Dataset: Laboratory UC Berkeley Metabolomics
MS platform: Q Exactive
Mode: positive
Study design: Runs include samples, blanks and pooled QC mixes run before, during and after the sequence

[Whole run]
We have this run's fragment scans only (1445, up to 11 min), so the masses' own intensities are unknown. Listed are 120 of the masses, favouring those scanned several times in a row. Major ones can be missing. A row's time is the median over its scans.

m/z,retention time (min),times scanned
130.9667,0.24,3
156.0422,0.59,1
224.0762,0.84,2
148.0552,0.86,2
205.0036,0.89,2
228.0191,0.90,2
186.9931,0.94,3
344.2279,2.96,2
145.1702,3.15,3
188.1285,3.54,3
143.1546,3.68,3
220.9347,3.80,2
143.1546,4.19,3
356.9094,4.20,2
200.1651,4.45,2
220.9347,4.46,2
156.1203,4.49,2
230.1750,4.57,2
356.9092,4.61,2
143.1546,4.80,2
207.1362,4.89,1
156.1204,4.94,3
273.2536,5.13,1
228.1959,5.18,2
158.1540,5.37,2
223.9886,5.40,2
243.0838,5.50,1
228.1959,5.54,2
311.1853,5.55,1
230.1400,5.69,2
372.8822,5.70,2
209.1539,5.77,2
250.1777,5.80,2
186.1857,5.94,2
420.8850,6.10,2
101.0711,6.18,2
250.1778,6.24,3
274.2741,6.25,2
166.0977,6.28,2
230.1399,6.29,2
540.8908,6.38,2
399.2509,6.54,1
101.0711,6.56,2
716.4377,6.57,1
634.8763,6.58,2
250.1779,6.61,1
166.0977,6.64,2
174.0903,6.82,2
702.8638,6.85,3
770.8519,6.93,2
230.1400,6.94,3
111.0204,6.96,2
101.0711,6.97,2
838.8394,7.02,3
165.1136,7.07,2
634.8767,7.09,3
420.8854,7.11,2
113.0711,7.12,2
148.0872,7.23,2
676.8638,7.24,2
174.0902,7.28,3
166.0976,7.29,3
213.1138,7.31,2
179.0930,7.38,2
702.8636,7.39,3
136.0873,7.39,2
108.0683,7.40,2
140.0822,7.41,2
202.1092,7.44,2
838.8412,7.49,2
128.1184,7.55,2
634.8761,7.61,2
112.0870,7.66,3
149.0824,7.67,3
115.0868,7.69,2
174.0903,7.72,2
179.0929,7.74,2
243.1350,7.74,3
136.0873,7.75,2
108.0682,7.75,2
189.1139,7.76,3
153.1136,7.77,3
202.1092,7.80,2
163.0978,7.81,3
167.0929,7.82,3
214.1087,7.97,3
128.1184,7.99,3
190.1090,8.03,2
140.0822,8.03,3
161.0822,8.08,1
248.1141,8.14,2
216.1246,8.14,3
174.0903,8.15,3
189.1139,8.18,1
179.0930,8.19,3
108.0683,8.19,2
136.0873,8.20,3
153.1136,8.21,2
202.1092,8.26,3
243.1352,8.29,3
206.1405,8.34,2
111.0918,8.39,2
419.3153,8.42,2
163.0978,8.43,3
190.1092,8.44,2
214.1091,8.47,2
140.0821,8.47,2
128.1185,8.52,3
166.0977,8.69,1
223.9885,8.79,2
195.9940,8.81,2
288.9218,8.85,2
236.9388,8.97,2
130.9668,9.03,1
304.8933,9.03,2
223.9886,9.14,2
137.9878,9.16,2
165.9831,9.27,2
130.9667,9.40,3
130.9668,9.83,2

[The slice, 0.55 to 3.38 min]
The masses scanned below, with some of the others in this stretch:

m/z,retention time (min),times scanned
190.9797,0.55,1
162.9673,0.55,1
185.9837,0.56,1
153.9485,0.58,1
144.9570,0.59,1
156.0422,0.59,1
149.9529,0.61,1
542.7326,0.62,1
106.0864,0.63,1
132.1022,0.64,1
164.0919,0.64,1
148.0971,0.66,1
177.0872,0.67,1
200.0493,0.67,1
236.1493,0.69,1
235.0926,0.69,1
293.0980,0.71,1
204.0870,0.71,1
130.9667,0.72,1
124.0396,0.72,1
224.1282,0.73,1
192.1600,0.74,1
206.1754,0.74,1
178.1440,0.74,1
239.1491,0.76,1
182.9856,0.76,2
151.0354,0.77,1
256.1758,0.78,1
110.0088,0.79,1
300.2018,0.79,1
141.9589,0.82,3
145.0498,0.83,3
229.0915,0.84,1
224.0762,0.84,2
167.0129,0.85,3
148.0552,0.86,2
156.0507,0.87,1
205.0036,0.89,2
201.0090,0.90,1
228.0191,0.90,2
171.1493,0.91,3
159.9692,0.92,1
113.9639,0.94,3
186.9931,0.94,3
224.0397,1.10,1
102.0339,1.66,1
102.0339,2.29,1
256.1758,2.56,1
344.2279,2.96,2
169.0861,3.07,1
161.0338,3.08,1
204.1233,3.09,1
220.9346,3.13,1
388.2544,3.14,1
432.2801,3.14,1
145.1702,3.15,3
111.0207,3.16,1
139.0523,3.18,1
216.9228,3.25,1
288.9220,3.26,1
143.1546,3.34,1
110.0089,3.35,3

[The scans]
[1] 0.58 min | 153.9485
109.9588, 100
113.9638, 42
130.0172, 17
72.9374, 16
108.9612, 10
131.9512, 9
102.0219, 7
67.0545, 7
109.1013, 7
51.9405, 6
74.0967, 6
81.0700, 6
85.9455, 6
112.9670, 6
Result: Likely inorganic or metal-containing ion.

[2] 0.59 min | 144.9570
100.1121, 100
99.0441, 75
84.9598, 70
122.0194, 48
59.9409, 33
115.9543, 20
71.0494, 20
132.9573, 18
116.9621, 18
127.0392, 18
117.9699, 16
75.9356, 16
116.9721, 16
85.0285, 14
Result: Likely inorganic or metal-containing ion.

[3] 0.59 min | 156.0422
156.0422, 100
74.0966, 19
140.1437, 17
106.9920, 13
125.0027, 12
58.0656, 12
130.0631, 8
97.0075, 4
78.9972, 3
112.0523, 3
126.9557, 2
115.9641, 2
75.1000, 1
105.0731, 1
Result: Precursor loses CO2 to 112.0523, H3PO4 to 58.0656. Small ions: 58.0656 C3H8N+. Formula: undetermined. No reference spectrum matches.

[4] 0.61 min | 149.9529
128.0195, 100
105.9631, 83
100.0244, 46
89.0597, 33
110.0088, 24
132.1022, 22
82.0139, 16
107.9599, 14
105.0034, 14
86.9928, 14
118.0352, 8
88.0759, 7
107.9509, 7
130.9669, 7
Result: Precursor loses CO2 to 105.9631. Formula: undetermined. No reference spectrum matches.

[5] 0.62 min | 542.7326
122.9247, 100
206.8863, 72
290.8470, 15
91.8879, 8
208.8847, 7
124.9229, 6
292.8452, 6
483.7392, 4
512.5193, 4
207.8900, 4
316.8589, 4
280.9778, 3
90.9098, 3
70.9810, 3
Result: Likely inorganic or metal-containing ion. A better scan would help confirm this.

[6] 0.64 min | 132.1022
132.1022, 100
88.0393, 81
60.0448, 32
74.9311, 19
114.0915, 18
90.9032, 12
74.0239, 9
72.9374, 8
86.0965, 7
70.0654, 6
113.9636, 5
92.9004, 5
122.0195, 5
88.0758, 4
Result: Likely formula C6H13NO2 ([M+H]+, ion C6H14NO2+).
Peaks:
  60.0448: C2H6NO+ loss of C4H8O
  70.0654: C4H8N+ loss of C2H6O2
  74.0239: C2H4NO2+ loss of C4H10
  86.0965: C5H12N+ loss of CH2O2
  88.0393: C3H6NO2+ loss of C3H8
  88.0758: C4H10NO+ loss of C2H4O
  114.0915: C6H12NO+ loss of H2O
  132.1022: C6H14NO2+ precursor

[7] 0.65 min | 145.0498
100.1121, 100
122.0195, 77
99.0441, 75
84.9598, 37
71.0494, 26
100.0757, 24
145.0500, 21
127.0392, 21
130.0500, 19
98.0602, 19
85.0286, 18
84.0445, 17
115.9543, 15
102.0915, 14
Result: Ion formula C6H9O4+; adduct and structure open. Some main peaks are unassigned, so the spectrum may be mixed.

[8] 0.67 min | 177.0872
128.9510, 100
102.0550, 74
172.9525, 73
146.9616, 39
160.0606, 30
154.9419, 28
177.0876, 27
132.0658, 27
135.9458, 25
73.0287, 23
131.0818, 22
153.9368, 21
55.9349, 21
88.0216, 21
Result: Ion formula probably C6H13N2O4+. Some main peaks are unassigned, so the spectrum may be mixed.

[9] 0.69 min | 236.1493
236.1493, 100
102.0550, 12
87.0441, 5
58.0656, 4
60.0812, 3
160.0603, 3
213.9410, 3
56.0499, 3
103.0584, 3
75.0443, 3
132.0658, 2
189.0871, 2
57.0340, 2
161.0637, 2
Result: Ion formula probably C10H22NO5+.
Peaks:
  56.0499: C3H6N+ loss of C7H16O5
  57.0340: C3H5O+ loss of C7H17NO4
  58.0656: C3H8N+ loss of C7H14O5
  60.0812: C3H10N+ loss of C7H12O5
  75.0443: C3H7O2+ loss of C7H15NO3
  87.0441: C4H7O2+ loss of C6H15NO3
  102.0550: C4H8NO2+ loss of C6H14O3
  132.0658: C5H10NO3+ loss of C5H12O2
  236.1493: C10H22NO5+ precursor

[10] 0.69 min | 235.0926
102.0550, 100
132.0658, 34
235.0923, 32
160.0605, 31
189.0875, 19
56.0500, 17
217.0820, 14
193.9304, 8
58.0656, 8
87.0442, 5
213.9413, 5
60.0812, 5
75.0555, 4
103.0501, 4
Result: Tentatively Ethylenediaminetriacetic acid, O=C(O)CNCCN(CC(=O)O)CC(=O)O (C8H14N2O6, [M+H]+). Likely class: Carboxylic acids and derivatives.
Peaks:
  56.0500: C3H6N+ loss of C5H9NO6
  58.0656: C3H8N+ loss of C5H7NO6
  60.0812: C3H10N+ loss of C5H5NO6
  75.0555: C2H7N2O+ loss of C6H8O5
  87.0442: C4H7O2+ loss of C4H8N2O4
  102.0550: C4H8NO2+ loss of C4H7NO4
  132.0658: C5H10NO3+ loss of C3H5NO3
  160.0605: C6H10NO4+ loss of C2H5NO2
  189.0875: C7H13N2O4+ loss of CH2O2
  217.0820: C8H13N2O5+ loss of H2O
  235.0923: C8H15N2O6+ precursor
Ranked candidates for C8H14N2O6 [M+H]+:
  Ethylenediaminetriacetic acid, O=C(O)CNCCN(CC(=O)O)CC(=O)O, p=0.69
  not listed, p=0.31

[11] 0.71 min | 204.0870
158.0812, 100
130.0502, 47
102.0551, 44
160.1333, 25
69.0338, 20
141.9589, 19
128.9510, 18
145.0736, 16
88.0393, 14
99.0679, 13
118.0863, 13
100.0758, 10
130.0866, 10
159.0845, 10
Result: Ion formula probably C8H14NO5+. Likely class: Carboxylic acids and derivatives.
Peaks:
  69.0338: C4H5O+ loss of C4H9NO4
  88.0393: C3H6NO2+ loss of C5H8O3
  100.0758: C5H10NO+ loss of C3H4O4
  102.0551: C4H8NO2+ loss of C4H6O3
  118.0863: C5H12NO2+ loss of C3H2O3
  130.0502: C5H8NO3+ loss of C3H6O2
  130.0866: C6H12NO2+ loss of C2H2O3
  158.0812: C7H12NO3+ loss of CH2O2

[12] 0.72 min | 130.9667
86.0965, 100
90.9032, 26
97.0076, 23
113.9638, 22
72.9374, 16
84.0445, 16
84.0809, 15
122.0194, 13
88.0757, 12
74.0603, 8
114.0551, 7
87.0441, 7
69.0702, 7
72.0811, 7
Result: Probably not a sample metabolite as such: iron adduct ion, FeC2H5NO2+. A better scan would help confirm this.

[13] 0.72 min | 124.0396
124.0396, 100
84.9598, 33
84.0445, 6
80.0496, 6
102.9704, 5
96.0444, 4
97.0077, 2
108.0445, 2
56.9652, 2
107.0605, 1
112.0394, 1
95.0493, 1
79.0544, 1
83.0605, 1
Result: Ion formula C6H6NO2+; adduct and structure open. A better scan would help confirm this.

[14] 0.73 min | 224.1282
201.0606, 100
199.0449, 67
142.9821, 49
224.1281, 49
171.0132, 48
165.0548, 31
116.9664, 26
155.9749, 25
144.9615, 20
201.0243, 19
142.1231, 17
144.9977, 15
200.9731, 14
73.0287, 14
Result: Ion formula probably C12H18NO3+. A better scan would help confirm this. Some main peaks are unassigned, so the spectrum may be mixed.

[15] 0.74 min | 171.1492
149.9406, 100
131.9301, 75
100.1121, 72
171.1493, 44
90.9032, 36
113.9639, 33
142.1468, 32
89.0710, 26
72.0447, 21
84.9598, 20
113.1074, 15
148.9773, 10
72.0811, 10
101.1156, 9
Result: Likely formula C9H18N2O ([M+H]+, ion C9H19N2O+). Some main peaks are unassigned, so the spectrum may be mixed.

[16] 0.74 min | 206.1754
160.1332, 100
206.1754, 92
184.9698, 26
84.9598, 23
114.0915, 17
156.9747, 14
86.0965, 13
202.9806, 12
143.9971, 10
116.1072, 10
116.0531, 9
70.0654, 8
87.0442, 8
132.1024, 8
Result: Ion formula probably C10H24NO3+.
Peaks:
  70.0654: C4H8N+
  86.0965: C5H12N+ loss of C5H12O3
  87.0442: C4H7O2+
  116.1072: C6H14NO+ loss of C4H10O2
  132.1024: C6H14NO2+ loss of C4H10O
  160.1332: C8H18NO2+ loss of C2H6O
  206.1754: C10H24NO3+ precursor
Ranked candidates for C10H23NO3 [M+H]+:
  2-[2,2-diethoxyethyl(ethyl)amino]ethanol, CCOC(CN(CC)CCO)OCC (in silico), p=0.06
  1-[2,2-diethoxyethyl(methyl)amino]propan-2-ol, CCOC(CN(C)CC(C)O)OCC, p=0.05
  not listed, p=0.89

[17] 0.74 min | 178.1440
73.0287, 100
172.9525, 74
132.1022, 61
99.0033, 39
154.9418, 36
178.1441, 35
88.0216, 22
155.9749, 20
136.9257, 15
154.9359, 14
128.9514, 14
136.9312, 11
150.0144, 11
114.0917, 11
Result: Ion formula probably C8H20NO3+. Some main peaks are unassigned, so the spectrum may be mixed.

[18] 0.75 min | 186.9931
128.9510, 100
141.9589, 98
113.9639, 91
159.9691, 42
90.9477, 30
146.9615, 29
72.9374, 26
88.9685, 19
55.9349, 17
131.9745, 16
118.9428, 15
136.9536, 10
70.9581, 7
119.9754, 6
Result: Likely inorganic or metal-containing ion.

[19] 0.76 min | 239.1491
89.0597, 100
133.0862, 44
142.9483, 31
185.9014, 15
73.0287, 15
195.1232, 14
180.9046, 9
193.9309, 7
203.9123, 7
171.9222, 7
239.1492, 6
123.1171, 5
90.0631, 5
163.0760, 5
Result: [M+H]+ of C10H22O6, probably pentaethylene glycol, OCCOCCOCCOCCOCCO. Likely class: Organooxygen compounds.
Peaks:
  73.0287: C3H5O2+
  89.0597: C4H9O2+ loss of C6H14O4
  123.1171: C9H15+
  133.0862: C6H13O3+ loss of C4H10O3
  195.1232: C8H19O5+ loss of C2H4O
  239.1492: C10H23O6+ precursor
Ranked candidates for C10H22O6 [M+H]+:
  pentaethylene glycol, OCCOCCOCCOCCOCCO, p=0.77
  not listed, p=0.23

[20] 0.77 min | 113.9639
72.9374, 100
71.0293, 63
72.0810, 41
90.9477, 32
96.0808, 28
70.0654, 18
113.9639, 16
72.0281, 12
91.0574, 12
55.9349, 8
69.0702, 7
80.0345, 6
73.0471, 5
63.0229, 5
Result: Probably not a sample metabolite as such: iron adduct ion, FeC2H4NO+. A better scan would help confirm this.

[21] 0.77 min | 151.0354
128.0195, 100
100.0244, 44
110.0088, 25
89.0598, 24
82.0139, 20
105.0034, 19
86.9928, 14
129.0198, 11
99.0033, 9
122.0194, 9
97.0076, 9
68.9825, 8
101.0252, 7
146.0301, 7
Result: Probably not a sample metabolite as such: magnesium adduct ion, MgC5H7N2O2+.

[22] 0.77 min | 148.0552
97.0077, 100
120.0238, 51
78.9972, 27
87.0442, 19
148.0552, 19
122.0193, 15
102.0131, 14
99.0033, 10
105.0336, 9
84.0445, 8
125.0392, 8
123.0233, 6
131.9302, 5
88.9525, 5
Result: Precursor loses C2H4 to 120.0238, C2H6O to 102.0131. Small ions: 87.0442 C4H7O2+, 84.0445 C4H6NO+. Formula: undetermined. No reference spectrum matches.

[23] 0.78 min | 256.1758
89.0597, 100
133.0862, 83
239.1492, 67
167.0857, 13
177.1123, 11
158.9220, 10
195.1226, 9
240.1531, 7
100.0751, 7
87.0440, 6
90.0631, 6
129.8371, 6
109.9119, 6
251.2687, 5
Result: [M+NH4]+ of C10H22O6, probably pentaethylene glycol, OCCOCCOCCOCCOCCO. Likely class: Organooxygen compounds.
Peaks:
  87.0440: C4H7O2+
  89.0597: C4H9O2+
  133.0862: C6H13O3+
  177.1123: C8H17O4+
  195.1226: C8H19O5+ loss of C2H7NO
  239.1492: C10H23O6+ loss of NH3
Ranked candidates for C10H22O6 [M+NH4]+:
  pentaethylene glycol, OCCOCCOCCOCCOCCO, p=0.89
  not listed, p=0.11

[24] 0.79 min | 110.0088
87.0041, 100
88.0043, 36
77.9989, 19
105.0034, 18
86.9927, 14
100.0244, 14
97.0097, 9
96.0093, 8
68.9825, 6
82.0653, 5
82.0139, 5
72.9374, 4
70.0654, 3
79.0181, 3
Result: Probably not a sample metabolite as such: magnesium adduct ion, MgC3H4NO2+.

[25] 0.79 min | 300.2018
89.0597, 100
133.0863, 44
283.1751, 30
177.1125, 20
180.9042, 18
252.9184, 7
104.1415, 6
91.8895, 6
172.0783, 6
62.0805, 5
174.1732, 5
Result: [M+NH4]+ of C12H26O7, probably Hexaethylene glycol, OCCOCCOCCOCCOCCOCCO. Likely class: Organooxygen compounds.
Peaks:
  89.0597: C4H9O2+
  133.0863: C6H13O3+
  283.1751: C12H27O7+ loss of NH3
Ranked candidates for C12H26O7 [M+NH4]+:
  Hexaethylene glycol, OCCOCCOCCOCCOCCOCCO, p=0.79
  not listed, p=0.21

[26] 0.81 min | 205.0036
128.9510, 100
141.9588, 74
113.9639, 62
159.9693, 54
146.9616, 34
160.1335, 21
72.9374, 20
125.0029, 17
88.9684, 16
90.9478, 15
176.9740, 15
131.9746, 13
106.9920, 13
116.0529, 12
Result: Likely inorganic or metal-containing ion.

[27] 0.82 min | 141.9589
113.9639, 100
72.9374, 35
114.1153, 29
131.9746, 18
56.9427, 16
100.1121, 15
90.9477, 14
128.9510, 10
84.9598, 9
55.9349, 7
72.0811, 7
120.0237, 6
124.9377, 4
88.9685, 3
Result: Likely inorganic or metal-containing ion.

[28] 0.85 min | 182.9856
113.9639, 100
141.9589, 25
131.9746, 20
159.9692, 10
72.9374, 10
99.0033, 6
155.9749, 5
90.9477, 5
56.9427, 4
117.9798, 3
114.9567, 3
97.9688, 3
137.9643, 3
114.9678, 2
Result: Likely inorganic or metal-containing ion.

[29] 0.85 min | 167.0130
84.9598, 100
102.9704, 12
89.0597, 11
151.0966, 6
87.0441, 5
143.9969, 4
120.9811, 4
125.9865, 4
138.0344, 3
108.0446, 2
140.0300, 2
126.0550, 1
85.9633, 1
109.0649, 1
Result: Likely inorganic or metal-containing ion.

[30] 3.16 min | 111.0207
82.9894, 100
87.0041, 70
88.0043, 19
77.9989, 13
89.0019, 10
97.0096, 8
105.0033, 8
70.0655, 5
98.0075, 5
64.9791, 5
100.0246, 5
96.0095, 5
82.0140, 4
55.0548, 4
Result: Precursor loses C2H4 to 82.9894. Formula: undetermined. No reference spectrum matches.

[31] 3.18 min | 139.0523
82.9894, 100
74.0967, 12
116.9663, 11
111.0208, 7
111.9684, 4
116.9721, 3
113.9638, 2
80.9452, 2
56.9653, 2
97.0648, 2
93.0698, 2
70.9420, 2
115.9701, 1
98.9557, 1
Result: Tentatively diethyl phosphonate, CCO[PH](=O)OCC (C4H11O3P, [M+H]+).
Peaks:
  82.9894: H4O3P+ loss of C4H8
  111.0208: C2H8O3P+ loss of C2H4
Ranked candidates for C4H11O3P [M+H]+:
  diethyl phosphonate, CCO[PH](=O)OCC, p=0.55
  not listed, p=0.45

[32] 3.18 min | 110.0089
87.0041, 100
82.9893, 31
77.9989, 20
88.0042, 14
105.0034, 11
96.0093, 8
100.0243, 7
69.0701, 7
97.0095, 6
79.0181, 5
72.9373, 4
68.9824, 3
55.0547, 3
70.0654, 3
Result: Probably not a sample metabolite as such: magnesium adduct ion, MgC3H4NO2+.

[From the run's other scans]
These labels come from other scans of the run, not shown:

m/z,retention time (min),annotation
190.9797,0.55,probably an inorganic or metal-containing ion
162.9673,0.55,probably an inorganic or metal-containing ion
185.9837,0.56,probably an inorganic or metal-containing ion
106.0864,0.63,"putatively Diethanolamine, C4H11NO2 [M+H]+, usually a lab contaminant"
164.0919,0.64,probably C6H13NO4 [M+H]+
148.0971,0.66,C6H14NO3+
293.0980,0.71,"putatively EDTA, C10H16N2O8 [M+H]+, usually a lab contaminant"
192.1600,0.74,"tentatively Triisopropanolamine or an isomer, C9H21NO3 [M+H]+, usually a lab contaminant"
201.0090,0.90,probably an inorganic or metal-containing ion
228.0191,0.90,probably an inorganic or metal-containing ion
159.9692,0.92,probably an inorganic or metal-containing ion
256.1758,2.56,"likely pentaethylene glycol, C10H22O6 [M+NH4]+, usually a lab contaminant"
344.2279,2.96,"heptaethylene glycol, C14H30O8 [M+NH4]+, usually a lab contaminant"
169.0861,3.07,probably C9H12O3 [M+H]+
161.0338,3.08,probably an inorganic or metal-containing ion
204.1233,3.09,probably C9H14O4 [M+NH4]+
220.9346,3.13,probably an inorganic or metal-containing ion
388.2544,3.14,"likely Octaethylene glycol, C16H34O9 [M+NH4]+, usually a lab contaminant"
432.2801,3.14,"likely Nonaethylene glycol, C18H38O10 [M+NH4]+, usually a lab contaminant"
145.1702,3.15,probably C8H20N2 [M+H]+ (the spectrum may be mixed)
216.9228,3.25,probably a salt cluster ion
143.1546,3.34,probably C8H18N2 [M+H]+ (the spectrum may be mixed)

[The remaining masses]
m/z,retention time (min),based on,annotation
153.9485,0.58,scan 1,probably an inorganic or metal-containing ion
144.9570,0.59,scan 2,probably an inorganic or metal-containing ion
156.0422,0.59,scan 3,unassigned
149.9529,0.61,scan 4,unassigned
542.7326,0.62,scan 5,probably an inorganic or metal-containing ion
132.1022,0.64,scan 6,probably C6H13NO2 [M+H]+
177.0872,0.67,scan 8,tentatively C6H13N2O4+ (the spectrum may be mixed)
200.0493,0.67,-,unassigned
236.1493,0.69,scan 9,tentatively C10H22NO5+
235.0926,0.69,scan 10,"tentatively Ethylenediaminetriacetic acid, C8H14N2O6 [M+H]+"
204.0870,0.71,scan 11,tentatively C8H14NO5+
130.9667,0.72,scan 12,probably an iron adduct ion
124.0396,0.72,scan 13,probably C6H6NO2+
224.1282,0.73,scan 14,tentatively C12H18NO3+ (the spectrum may be mixed)
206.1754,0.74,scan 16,tentatively C10H24NO3+
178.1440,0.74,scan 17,tentatively C8H20NO3+ (the spectrum may be mixed)
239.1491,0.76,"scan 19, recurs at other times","likely pentaethylene glycol, C10H22O6 [M+H]+, usually a lab contaminant (perhaps background, or a peak's tail)"
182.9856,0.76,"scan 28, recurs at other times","probably an inorganic or metal-containing ion (perhaps background, or a peak's tail)"
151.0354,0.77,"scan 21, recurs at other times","probably a magnesium adduct ion (perhaps background, or a peak's tail)"
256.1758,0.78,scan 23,"likely pentaethylene glycol, C10H22O6 [M+NH4]+, usually a lab contaminant"
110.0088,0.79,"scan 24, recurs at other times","probably a magnesium adduct ion (perhaps background, or a peak's tail)"
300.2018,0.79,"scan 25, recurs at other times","likely Hexaethylene glycol, C12H26O7 [M+NH4]+, usually a lab contaminant (perhaps background, or a peak's tail)"
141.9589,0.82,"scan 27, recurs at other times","probably an inorganic or metal-containing ion (perhaps background, or a peak's tail)"
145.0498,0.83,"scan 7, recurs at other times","probably C6H9O4+ (the spectrum may be mixed) (perhaps background, or a peak's tail)"
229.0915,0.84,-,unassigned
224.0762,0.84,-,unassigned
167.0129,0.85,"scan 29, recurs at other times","probably an inorganic or metal-containing ion (perhaps background, or a peak's tail)"
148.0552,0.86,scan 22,unassigned
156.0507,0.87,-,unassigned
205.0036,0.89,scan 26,probably an inorganic or metal-containing ion
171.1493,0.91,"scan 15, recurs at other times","probably C9H18N2O [M+H]+ (the spectrum may be mixed) (perhaps background, or a peak's tail)"
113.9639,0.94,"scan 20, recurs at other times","probably an iron adduct ion (perhaps background, or a peak's tail)"
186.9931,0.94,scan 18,probably an inorganic or metal-containing ion
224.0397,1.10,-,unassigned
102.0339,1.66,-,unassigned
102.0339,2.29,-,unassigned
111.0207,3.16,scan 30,unassigned
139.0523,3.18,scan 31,"tentatively diethyl phosphonate, C4H11O3P [M+H]+, usually a lab contaminant"
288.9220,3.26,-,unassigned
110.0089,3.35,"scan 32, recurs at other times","probably a magnesium adduct ion (perhaps background, or a peak's tail)"